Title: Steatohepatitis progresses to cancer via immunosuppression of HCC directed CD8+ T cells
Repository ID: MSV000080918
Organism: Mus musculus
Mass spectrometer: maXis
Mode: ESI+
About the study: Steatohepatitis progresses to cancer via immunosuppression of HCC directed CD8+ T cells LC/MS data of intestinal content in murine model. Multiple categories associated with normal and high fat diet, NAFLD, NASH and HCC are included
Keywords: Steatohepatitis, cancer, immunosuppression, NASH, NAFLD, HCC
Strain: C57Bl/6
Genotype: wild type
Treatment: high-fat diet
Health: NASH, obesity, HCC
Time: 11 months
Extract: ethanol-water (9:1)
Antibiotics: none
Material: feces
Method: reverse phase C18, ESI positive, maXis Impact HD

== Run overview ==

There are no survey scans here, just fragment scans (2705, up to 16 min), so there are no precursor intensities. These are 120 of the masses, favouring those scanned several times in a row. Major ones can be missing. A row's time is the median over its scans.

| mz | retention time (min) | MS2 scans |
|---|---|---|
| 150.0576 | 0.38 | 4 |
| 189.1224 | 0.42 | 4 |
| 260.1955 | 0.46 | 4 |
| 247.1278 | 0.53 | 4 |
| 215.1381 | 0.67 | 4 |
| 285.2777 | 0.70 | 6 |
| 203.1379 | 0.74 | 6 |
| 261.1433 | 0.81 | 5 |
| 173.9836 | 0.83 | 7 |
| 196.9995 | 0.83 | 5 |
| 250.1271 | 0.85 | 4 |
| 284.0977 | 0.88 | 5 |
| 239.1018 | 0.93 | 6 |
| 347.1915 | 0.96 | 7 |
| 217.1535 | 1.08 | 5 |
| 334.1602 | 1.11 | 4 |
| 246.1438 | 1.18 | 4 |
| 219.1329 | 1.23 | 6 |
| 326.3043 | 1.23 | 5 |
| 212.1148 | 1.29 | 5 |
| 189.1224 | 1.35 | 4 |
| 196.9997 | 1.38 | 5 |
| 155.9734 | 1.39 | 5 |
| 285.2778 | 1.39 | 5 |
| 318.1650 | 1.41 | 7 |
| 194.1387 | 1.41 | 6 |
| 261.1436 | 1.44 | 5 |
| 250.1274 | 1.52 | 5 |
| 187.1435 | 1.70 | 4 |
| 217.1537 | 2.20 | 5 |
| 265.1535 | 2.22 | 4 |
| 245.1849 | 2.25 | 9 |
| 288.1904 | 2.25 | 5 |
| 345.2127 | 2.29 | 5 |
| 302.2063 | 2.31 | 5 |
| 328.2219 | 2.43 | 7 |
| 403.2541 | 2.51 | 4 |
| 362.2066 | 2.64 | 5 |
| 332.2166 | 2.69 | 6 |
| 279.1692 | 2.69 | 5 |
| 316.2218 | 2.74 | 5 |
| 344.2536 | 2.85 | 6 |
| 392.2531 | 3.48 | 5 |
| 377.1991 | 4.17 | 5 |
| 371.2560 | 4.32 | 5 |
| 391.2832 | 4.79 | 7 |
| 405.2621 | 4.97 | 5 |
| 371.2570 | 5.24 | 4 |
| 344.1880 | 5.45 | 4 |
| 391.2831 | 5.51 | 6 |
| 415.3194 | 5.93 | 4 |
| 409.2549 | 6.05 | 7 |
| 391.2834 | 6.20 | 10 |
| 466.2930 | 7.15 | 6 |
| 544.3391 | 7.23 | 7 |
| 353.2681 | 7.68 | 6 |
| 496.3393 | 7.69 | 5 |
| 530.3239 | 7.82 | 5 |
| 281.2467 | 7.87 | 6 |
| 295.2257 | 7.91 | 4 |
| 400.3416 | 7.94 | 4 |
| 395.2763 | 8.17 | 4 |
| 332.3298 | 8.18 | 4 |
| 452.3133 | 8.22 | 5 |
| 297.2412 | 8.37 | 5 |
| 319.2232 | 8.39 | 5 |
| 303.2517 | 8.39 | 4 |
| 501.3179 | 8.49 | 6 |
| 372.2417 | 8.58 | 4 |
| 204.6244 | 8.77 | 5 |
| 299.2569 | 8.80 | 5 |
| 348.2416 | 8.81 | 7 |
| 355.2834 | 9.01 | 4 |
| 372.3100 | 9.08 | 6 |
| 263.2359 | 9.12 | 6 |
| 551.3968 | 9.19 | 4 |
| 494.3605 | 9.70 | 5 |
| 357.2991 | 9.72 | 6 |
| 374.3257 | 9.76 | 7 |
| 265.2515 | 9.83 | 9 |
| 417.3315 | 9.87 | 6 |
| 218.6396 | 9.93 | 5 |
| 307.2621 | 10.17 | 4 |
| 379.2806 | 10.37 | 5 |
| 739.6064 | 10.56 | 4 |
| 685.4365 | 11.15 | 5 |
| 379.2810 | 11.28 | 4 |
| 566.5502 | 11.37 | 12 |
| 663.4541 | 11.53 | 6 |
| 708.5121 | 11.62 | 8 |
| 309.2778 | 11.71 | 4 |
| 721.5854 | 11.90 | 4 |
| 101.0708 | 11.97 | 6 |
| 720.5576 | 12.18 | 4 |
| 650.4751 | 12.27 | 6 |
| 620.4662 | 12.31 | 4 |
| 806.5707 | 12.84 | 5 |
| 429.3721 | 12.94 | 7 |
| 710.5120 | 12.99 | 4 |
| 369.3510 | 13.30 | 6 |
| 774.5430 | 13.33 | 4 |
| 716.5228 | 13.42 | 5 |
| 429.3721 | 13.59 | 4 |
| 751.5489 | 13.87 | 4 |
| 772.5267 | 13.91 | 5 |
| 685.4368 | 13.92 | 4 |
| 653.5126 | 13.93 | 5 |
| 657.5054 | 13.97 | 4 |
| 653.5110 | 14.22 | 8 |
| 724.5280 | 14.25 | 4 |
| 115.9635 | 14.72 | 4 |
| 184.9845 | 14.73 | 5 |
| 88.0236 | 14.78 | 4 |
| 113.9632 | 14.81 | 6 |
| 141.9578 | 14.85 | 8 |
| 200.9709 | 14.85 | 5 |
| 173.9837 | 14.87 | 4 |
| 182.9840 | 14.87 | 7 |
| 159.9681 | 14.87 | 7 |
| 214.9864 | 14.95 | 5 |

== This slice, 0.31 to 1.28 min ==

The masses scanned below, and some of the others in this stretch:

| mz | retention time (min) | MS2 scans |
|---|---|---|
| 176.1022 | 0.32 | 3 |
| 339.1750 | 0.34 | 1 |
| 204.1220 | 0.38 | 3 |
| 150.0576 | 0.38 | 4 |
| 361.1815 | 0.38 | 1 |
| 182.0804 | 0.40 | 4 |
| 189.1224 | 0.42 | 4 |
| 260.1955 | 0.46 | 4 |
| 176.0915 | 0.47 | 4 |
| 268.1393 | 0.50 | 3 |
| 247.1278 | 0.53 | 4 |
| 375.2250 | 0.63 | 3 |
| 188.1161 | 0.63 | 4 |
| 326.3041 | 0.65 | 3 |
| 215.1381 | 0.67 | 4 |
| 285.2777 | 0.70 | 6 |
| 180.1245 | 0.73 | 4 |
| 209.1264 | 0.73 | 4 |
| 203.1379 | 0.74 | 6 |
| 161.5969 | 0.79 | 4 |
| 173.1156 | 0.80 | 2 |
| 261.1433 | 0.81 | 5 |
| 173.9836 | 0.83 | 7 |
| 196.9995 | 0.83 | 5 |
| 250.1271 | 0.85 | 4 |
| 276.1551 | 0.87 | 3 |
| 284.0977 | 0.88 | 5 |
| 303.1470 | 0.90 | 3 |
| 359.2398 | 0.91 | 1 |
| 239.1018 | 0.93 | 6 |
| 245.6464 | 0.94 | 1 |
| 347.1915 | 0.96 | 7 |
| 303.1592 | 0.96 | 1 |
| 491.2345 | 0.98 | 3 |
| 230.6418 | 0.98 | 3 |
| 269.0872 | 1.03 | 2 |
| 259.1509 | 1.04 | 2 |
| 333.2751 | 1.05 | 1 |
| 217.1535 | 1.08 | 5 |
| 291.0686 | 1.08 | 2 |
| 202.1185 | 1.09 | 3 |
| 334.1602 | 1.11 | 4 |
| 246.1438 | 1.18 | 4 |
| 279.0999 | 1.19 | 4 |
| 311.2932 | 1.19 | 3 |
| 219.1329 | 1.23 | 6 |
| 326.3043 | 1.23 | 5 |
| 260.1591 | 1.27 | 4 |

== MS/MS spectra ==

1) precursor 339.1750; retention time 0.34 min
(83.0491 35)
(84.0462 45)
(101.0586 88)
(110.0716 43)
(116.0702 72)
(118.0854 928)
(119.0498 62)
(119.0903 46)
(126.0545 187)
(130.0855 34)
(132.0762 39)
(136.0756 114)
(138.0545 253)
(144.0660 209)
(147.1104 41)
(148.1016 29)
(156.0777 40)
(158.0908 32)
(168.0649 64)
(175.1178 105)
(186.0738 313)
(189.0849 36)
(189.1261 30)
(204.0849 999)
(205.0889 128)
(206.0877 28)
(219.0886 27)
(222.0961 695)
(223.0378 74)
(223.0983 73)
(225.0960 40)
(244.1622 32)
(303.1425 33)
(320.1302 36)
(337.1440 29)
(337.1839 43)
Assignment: Low-mass fragments fit 118.0854 C5H12NO2+, 116.0702 C5H10NO2+. Ranked ion formulas (unconfirmed): C13H27N2O8+ 0.35.

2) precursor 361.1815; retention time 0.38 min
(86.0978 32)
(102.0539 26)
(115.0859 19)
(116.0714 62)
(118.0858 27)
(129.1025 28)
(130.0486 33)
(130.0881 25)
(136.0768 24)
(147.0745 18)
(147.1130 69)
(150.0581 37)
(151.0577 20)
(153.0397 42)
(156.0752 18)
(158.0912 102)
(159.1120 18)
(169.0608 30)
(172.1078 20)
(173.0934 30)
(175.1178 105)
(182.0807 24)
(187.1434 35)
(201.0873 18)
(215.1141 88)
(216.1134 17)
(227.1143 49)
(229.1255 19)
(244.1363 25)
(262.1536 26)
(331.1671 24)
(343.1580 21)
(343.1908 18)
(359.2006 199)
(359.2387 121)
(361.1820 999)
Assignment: Low-mass fragments fit 129.1025 C6H13N2O+, 118.0858 C5H12NO2+, 116.0714 C5H10NO2+, 115.0859 C5H11N2O+, 102.0539 C4H8NO2+.

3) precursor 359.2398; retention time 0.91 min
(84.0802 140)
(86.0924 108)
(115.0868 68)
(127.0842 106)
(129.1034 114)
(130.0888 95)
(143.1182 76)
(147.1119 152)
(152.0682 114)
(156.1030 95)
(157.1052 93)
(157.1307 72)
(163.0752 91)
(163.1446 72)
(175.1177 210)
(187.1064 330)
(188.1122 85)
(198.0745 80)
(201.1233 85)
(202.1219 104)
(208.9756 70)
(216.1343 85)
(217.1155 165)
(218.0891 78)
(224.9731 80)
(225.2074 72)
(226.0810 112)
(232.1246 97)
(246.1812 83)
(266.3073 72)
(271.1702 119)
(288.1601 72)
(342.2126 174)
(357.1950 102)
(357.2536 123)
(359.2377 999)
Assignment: Precursor loses NH3 to 342.2126. Low-mass fragments fit 147.1119 C6H15N2O2+, 143.1182 C7H15N2O+, 115.0868 C5H11N2O+, 84.0802 C5H10N+. Often a marker: 84.0802 (lysine or pipecolate immonium); isomers are possible. Ranked ion formulas (unconfirmed): C15H31N6O4+ 0.43.

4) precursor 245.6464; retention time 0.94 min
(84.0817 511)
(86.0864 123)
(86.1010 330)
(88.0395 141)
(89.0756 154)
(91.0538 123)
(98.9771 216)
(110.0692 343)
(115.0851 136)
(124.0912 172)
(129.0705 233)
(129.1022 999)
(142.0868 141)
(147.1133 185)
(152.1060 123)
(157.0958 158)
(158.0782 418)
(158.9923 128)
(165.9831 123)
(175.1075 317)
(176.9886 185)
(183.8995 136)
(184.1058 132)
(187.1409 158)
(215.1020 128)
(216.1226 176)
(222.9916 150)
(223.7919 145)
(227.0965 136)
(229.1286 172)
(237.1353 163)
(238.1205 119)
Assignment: Unassigned.

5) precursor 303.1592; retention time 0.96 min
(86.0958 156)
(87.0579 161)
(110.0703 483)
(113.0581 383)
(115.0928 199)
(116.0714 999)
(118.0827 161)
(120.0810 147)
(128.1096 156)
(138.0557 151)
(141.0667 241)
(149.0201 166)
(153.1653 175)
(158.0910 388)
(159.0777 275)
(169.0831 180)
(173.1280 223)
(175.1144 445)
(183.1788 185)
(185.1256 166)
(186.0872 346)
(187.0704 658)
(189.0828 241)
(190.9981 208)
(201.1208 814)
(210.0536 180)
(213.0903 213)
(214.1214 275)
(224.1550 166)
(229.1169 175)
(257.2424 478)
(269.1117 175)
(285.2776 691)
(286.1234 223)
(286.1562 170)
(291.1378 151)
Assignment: Low-mass fragments fit 138.0557 C7H8NO2+, 120.0810 C8H10N+, 116.0714 C5H10NO2+, 86.0958 C5H12N+. Often a marker: 86.0958 (leucine or isoleucine immonium); isomers are possible.

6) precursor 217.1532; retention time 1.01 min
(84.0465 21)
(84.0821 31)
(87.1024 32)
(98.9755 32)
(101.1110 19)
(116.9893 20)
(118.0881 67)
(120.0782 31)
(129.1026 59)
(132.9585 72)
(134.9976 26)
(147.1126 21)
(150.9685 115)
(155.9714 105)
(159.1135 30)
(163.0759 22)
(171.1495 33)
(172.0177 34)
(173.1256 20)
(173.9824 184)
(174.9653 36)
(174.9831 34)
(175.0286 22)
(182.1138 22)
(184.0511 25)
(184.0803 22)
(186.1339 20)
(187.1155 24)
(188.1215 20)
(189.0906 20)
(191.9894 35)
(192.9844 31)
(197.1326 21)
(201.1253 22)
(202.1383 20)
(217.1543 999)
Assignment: Ion formula C10H21N2O3+; adduct and structure open. This scan alone may not settle the call.

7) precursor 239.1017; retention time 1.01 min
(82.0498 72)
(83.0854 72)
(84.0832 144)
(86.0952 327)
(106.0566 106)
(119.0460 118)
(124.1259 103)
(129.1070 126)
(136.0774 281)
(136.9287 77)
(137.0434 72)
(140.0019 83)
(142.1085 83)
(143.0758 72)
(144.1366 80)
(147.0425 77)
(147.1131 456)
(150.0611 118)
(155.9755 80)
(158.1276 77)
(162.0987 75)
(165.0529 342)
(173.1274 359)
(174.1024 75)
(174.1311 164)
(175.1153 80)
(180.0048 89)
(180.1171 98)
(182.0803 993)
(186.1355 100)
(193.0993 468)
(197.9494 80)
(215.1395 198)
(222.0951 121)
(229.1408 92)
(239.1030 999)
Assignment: [M+H]+ of C11H14N2O4; a weak lead is Gly-Tyr, NCC(=O)NC(Cc1ccc(O)cc1)C(=O)O or something close to it.

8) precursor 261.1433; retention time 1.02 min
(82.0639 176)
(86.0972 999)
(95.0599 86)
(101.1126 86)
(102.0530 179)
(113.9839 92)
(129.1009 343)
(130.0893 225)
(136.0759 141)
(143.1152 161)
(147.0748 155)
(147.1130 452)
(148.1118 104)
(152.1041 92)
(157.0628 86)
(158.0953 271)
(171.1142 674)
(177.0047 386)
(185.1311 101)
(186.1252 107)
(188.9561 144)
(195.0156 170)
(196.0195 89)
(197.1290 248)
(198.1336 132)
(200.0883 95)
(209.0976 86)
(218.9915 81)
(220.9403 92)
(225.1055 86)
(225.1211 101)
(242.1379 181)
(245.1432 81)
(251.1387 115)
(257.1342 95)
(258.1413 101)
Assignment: Ion formula probably C11H21N2O5+. This scan alone may not settle the call.

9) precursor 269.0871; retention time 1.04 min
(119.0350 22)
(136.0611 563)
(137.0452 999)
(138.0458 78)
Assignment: Inosine, O=c1nc[nH]c2c1ncn2C1OC(CO)C(O)C1O; C10H12N4O5, [M+H]+. No standard was run. Likely class: Purine nucleosides.
Assigned peaks:
  136.0611: C4H10NO4+
  137.0452: C5H5N4O+ (piece *n1cnc2c(=O)nc[nH]c21)
Candidates for C10H12N4O5 [M+H]+, with the chance of each:
  Inosine, O=c1nc[nH]c2c1ncn2C1OC(CO)C(O)C1O, p=91%
  something else, p=9%

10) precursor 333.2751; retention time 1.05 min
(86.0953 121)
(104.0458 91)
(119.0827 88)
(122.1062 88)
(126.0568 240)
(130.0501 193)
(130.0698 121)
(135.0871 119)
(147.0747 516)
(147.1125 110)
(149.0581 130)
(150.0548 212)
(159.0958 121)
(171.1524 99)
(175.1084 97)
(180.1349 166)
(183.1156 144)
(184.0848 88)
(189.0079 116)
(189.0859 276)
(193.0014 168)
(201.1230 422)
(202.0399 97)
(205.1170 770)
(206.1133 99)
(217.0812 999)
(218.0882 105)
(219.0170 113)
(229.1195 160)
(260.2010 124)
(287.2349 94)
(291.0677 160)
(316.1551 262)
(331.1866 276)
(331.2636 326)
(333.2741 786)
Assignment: Low-mass fragments fit 130.0501 C5H8NO3+, 86.0953 C5H12N+.

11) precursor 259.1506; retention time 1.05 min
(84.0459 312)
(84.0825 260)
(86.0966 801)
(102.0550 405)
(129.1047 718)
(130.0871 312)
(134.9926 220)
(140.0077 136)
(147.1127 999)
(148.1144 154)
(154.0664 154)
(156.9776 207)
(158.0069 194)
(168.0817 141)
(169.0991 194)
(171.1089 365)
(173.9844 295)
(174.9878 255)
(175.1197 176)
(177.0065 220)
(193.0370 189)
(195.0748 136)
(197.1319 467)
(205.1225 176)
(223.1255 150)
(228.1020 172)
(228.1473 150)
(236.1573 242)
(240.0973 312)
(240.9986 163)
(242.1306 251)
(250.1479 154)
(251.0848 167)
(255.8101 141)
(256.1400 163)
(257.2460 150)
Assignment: Ion formula probably C9H19N6O3+. Much of the strong signal is not assigned to this ion.

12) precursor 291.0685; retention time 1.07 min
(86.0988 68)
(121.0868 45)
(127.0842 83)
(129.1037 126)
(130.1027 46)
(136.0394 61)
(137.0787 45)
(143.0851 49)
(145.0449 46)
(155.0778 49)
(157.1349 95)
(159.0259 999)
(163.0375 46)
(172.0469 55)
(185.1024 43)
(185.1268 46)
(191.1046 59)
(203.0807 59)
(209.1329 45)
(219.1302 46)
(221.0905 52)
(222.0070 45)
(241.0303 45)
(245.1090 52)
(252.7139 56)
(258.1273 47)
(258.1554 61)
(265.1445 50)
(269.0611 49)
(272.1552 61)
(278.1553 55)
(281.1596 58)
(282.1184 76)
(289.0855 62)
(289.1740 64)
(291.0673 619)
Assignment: Appears at about the same time as scan 9, and together they fit one molecule, C10H12N4O5, as [M+H]+ there and [M+Na]+ here. That would make the ion C10H12N4NaO5+.
Assigned peaks:
  136.0394: C7H6NO2+
  159.0259: C4H8NaO5+
  172.0469: C7H7N3NaO+
  291.0673: precursor

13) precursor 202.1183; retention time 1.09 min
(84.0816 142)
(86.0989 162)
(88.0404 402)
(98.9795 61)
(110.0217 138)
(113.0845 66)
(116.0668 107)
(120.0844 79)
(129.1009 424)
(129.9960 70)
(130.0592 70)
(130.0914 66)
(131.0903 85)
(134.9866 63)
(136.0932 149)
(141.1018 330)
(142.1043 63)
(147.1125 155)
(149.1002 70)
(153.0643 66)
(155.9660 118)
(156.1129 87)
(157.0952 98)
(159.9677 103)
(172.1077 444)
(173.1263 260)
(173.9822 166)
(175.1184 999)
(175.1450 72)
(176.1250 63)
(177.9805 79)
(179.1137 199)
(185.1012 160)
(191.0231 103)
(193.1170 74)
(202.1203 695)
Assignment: Precursor loses CH2O to 172.1077. Low-mass fragments fit 84.0816 C5H10N+.

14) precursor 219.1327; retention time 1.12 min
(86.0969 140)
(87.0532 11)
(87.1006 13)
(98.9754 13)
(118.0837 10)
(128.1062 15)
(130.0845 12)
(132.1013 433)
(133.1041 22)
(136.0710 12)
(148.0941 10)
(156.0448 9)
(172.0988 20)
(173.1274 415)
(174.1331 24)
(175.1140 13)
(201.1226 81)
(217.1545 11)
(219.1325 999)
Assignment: [M+H]+ of C9H18N2O4; a weak lead is Serylleucine, CC(C)CC(NC(=O)C(N)CO)C(=O)O or something close to it. Likely class: Carboxylic acids and derivatives.
Assigned peaks:
  86.0969: C5H12N+
  132.1013: C6H14NO2+
  173.1274: C8H17N2O2+
  201.1226: C9H17N2O3+
  219.1325: precursor

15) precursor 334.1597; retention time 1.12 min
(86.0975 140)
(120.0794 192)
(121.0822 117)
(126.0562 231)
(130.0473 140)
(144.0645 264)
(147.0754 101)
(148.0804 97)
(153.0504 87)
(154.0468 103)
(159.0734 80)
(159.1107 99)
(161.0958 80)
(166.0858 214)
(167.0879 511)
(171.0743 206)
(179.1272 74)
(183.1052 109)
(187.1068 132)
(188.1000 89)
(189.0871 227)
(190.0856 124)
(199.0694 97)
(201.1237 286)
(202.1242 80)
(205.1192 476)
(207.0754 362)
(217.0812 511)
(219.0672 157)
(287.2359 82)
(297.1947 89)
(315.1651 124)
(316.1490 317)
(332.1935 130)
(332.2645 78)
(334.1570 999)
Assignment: Precursor loses H2O to 316.1490, C5H7NO3 to 205.1192. Low-mass fragments fit 147.0754 C5H11N2O3+.

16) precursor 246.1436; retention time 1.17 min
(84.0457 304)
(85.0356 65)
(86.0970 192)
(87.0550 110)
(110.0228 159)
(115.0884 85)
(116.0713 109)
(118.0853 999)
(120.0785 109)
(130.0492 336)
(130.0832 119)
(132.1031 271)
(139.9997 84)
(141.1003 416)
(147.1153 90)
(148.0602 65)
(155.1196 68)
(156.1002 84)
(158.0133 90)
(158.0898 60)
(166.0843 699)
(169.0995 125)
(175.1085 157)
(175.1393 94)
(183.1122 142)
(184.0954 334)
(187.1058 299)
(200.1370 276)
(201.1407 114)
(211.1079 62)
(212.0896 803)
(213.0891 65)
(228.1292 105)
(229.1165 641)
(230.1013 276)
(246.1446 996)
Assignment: [M+H]+ of C10H19N3O4; a weak lead is Asparaginyl-Isoleucine, CCC(C)C(NC(=O)C(N)CC(N)=O)C(=O)O or something close to it. Likely class: Carboxylic acids and derivatives. This scan alone may not settle the call.
Assigned peaks:
  86.0970: C5H12N+
  87.0550: C3H7N2O+
  110.0228: C5H4NO2+
  116.0713: C5H10NO2+
  118.0853: C5H12NO2+
  130.0492: C5H8NO3+
  148.0602: C5H10NO4+
  156.1002: C8H14NO2+
  175.1085: C7H15N2O3+
  183.1122: C9H15N2O2+
  184.0954: C9H14NO3+
  187.1058: C8H15N2O3+
  211.1079: C10H15N2O3+
  229.1165: C10H17N2O4+
  246.1446: precursor
Candidates for C10H19N3O4 [M+H]+, with the chance of each:
  Asparaginyl-Isoleucine, CCC(C)C(NC(=O)C(N)CC(N)=O)C(=O)O, p=39%
  Asn-Leu, CC(C)CC(NC(=O)C(N)CC(N)=O)C(=O)O, p=3%
  something else, p=58%

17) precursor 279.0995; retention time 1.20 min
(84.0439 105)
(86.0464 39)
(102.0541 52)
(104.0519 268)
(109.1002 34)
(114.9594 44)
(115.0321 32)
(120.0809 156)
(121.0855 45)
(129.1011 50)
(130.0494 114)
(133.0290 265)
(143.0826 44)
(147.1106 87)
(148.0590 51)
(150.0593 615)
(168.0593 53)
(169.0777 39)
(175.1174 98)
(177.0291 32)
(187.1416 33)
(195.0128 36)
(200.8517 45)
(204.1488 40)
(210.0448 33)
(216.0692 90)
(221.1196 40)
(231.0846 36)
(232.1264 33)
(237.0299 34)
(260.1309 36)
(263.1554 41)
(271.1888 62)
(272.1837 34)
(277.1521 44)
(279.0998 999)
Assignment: Ion formula C10H19N2O5S+; adduct and structure open. Likely class: Carboxylic acids and derivatives.
Assigned peaks:
  84.0439: C4H6NO+
  102.0541: C4H8NO2+
  104.0519: C4H10NS+
  109.1002: C8H13+
  115.0321: C4H7N2S+
  120.0809: C8H10N+
  129.1011: C6H13N2O+
  130.0494: C5H8NO3+
  133.0290: C8H5O2+
  148.0590: C5H10NO4+
  169.0777: C8H13N2S+
  216.0692: C9H14NO3S+
  279.0998: precursor

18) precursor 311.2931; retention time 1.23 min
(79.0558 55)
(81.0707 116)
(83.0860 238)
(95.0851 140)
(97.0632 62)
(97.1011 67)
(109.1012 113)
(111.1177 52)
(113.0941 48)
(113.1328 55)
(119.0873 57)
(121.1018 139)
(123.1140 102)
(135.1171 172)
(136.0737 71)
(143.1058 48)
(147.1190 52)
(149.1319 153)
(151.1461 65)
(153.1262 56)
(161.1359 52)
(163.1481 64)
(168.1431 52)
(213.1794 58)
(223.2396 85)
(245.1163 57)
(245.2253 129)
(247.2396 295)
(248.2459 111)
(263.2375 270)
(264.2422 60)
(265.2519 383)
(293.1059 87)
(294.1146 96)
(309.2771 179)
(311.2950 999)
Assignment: Likely formula C20H38O2 ([M+H]+, ion C20H39O2+). Likely class: Fatty Acyls.
Assigned peaks:
  81.0707: C6H9+
  83.0860: C6H11+
  95.0851: C7H11+
  97.1011: C7H13+
  109.1012: C8H13+
  111.1177: C8H15+
  113.1328: C8H17+
  121.1018: C9H13+
  135.1171: C10H15+
  143.1058: C8H15O2+
  149.1319: C11H17+
  153.1262: C10H17O+
  163.1481: C12H19+
  245.2253: C18H29+
  247.2396: C18H31+
  263.2375: C18H31O+
  265.2519: C18H33O+
  311.2950: precursor

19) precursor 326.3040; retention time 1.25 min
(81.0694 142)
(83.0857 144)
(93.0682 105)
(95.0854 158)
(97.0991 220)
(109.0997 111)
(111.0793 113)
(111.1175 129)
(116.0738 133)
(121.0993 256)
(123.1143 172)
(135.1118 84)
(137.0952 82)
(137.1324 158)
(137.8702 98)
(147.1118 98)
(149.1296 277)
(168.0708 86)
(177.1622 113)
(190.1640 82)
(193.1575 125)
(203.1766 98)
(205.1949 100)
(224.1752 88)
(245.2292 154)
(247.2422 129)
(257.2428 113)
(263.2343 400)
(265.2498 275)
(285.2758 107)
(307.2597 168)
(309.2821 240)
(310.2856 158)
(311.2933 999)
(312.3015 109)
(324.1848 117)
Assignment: Ion formula C20H40NO2+; adduct and structure open.

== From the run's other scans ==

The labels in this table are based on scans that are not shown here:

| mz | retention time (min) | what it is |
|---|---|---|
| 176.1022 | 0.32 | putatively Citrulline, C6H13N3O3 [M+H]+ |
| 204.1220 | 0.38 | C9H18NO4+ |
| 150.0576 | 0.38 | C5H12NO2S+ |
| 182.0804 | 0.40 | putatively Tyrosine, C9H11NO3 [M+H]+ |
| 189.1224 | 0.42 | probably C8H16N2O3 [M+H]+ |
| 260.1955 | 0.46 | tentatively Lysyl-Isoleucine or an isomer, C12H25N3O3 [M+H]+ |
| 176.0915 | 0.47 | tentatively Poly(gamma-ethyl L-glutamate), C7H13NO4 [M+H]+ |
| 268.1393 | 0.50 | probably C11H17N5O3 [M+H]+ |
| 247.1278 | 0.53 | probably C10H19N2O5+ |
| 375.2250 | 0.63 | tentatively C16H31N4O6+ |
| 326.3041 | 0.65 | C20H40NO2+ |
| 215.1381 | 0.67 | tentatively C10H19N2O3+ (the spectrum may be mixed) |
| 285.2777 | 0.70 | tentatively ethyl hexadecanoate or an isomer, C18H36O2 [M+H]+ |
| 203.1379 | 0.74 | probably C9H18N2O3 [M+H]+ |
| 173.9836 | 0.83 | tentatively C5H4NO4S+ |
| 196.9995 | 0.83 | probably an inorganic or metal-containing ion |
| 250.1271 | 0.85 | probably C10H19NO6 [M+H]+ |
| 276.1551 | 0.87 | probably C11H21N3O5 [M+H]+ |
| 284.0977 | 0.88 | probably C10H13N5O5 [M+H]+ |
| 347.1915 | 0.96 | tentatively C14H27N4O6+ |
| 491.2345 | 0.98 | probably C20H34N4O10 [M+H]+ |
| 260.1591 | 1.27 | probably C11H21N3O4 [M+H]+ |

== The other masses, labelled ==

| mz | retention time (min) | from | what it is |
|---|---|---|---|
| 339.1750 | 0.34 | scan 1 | not assigned |
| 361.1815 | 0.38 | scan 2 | not assigned |
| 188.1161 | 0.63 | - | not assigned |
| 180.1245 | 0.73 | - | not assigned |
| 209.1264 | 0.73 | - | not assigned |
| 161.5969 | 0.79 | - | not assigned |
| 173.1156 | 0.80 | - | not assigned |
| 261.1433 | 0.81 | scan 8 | tentatively C11H21N2O5+ |
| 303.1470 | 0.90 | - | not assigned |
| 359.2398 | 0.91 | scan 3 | not assigned |
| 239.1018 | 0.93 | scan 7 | tentatively Gly-Tyr or an isomer, C11H14N2O4 [M+H]+ |
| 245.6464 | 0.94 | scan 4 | not assigned |
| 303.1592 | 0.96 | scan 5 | not assigned |
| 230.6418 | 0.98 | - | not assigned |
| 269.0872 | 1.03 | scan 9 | Inosine, C10H12N4O5 [M+H]+ |
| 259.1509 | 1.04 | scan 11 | tentatively C9H19N6O3+ (the spectrum may be mixed) |
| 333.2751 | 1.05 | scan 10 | not assigned |
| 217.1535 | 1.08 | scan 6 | probably C10H21N2O3+ |
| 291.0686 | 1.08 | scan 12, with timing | probably [M+Na]+ of the molecule that gives 269.0872 (Inosine) |
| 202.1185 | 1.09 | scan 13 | not assigned |
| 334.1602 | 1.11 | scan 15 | not assigned |
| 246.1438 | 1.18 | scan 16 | tentatively Asparaginyl-Isoleucine or an isomer, C10H19N3O4 [M+H]+ |
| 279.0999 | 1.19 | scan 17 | C10H19N2O5S+ |
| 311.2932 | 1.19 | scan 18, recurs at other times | probably C20H38O2 [M+H]+ (perhaps background, or a peak's tail) |
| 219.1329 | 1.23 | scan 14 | tentatively Serylleucine or an isomer, C9H18N2O4 [M+H]+ |
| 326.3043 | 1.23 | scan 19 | probably C20H40NO2+ |

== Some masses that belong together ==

- At 1.03 min, 2 masses probably come from one molecule, Inosine (C10H12N4O5): 269.0872 [M+H]+ and 291.0686 [M+Na]+.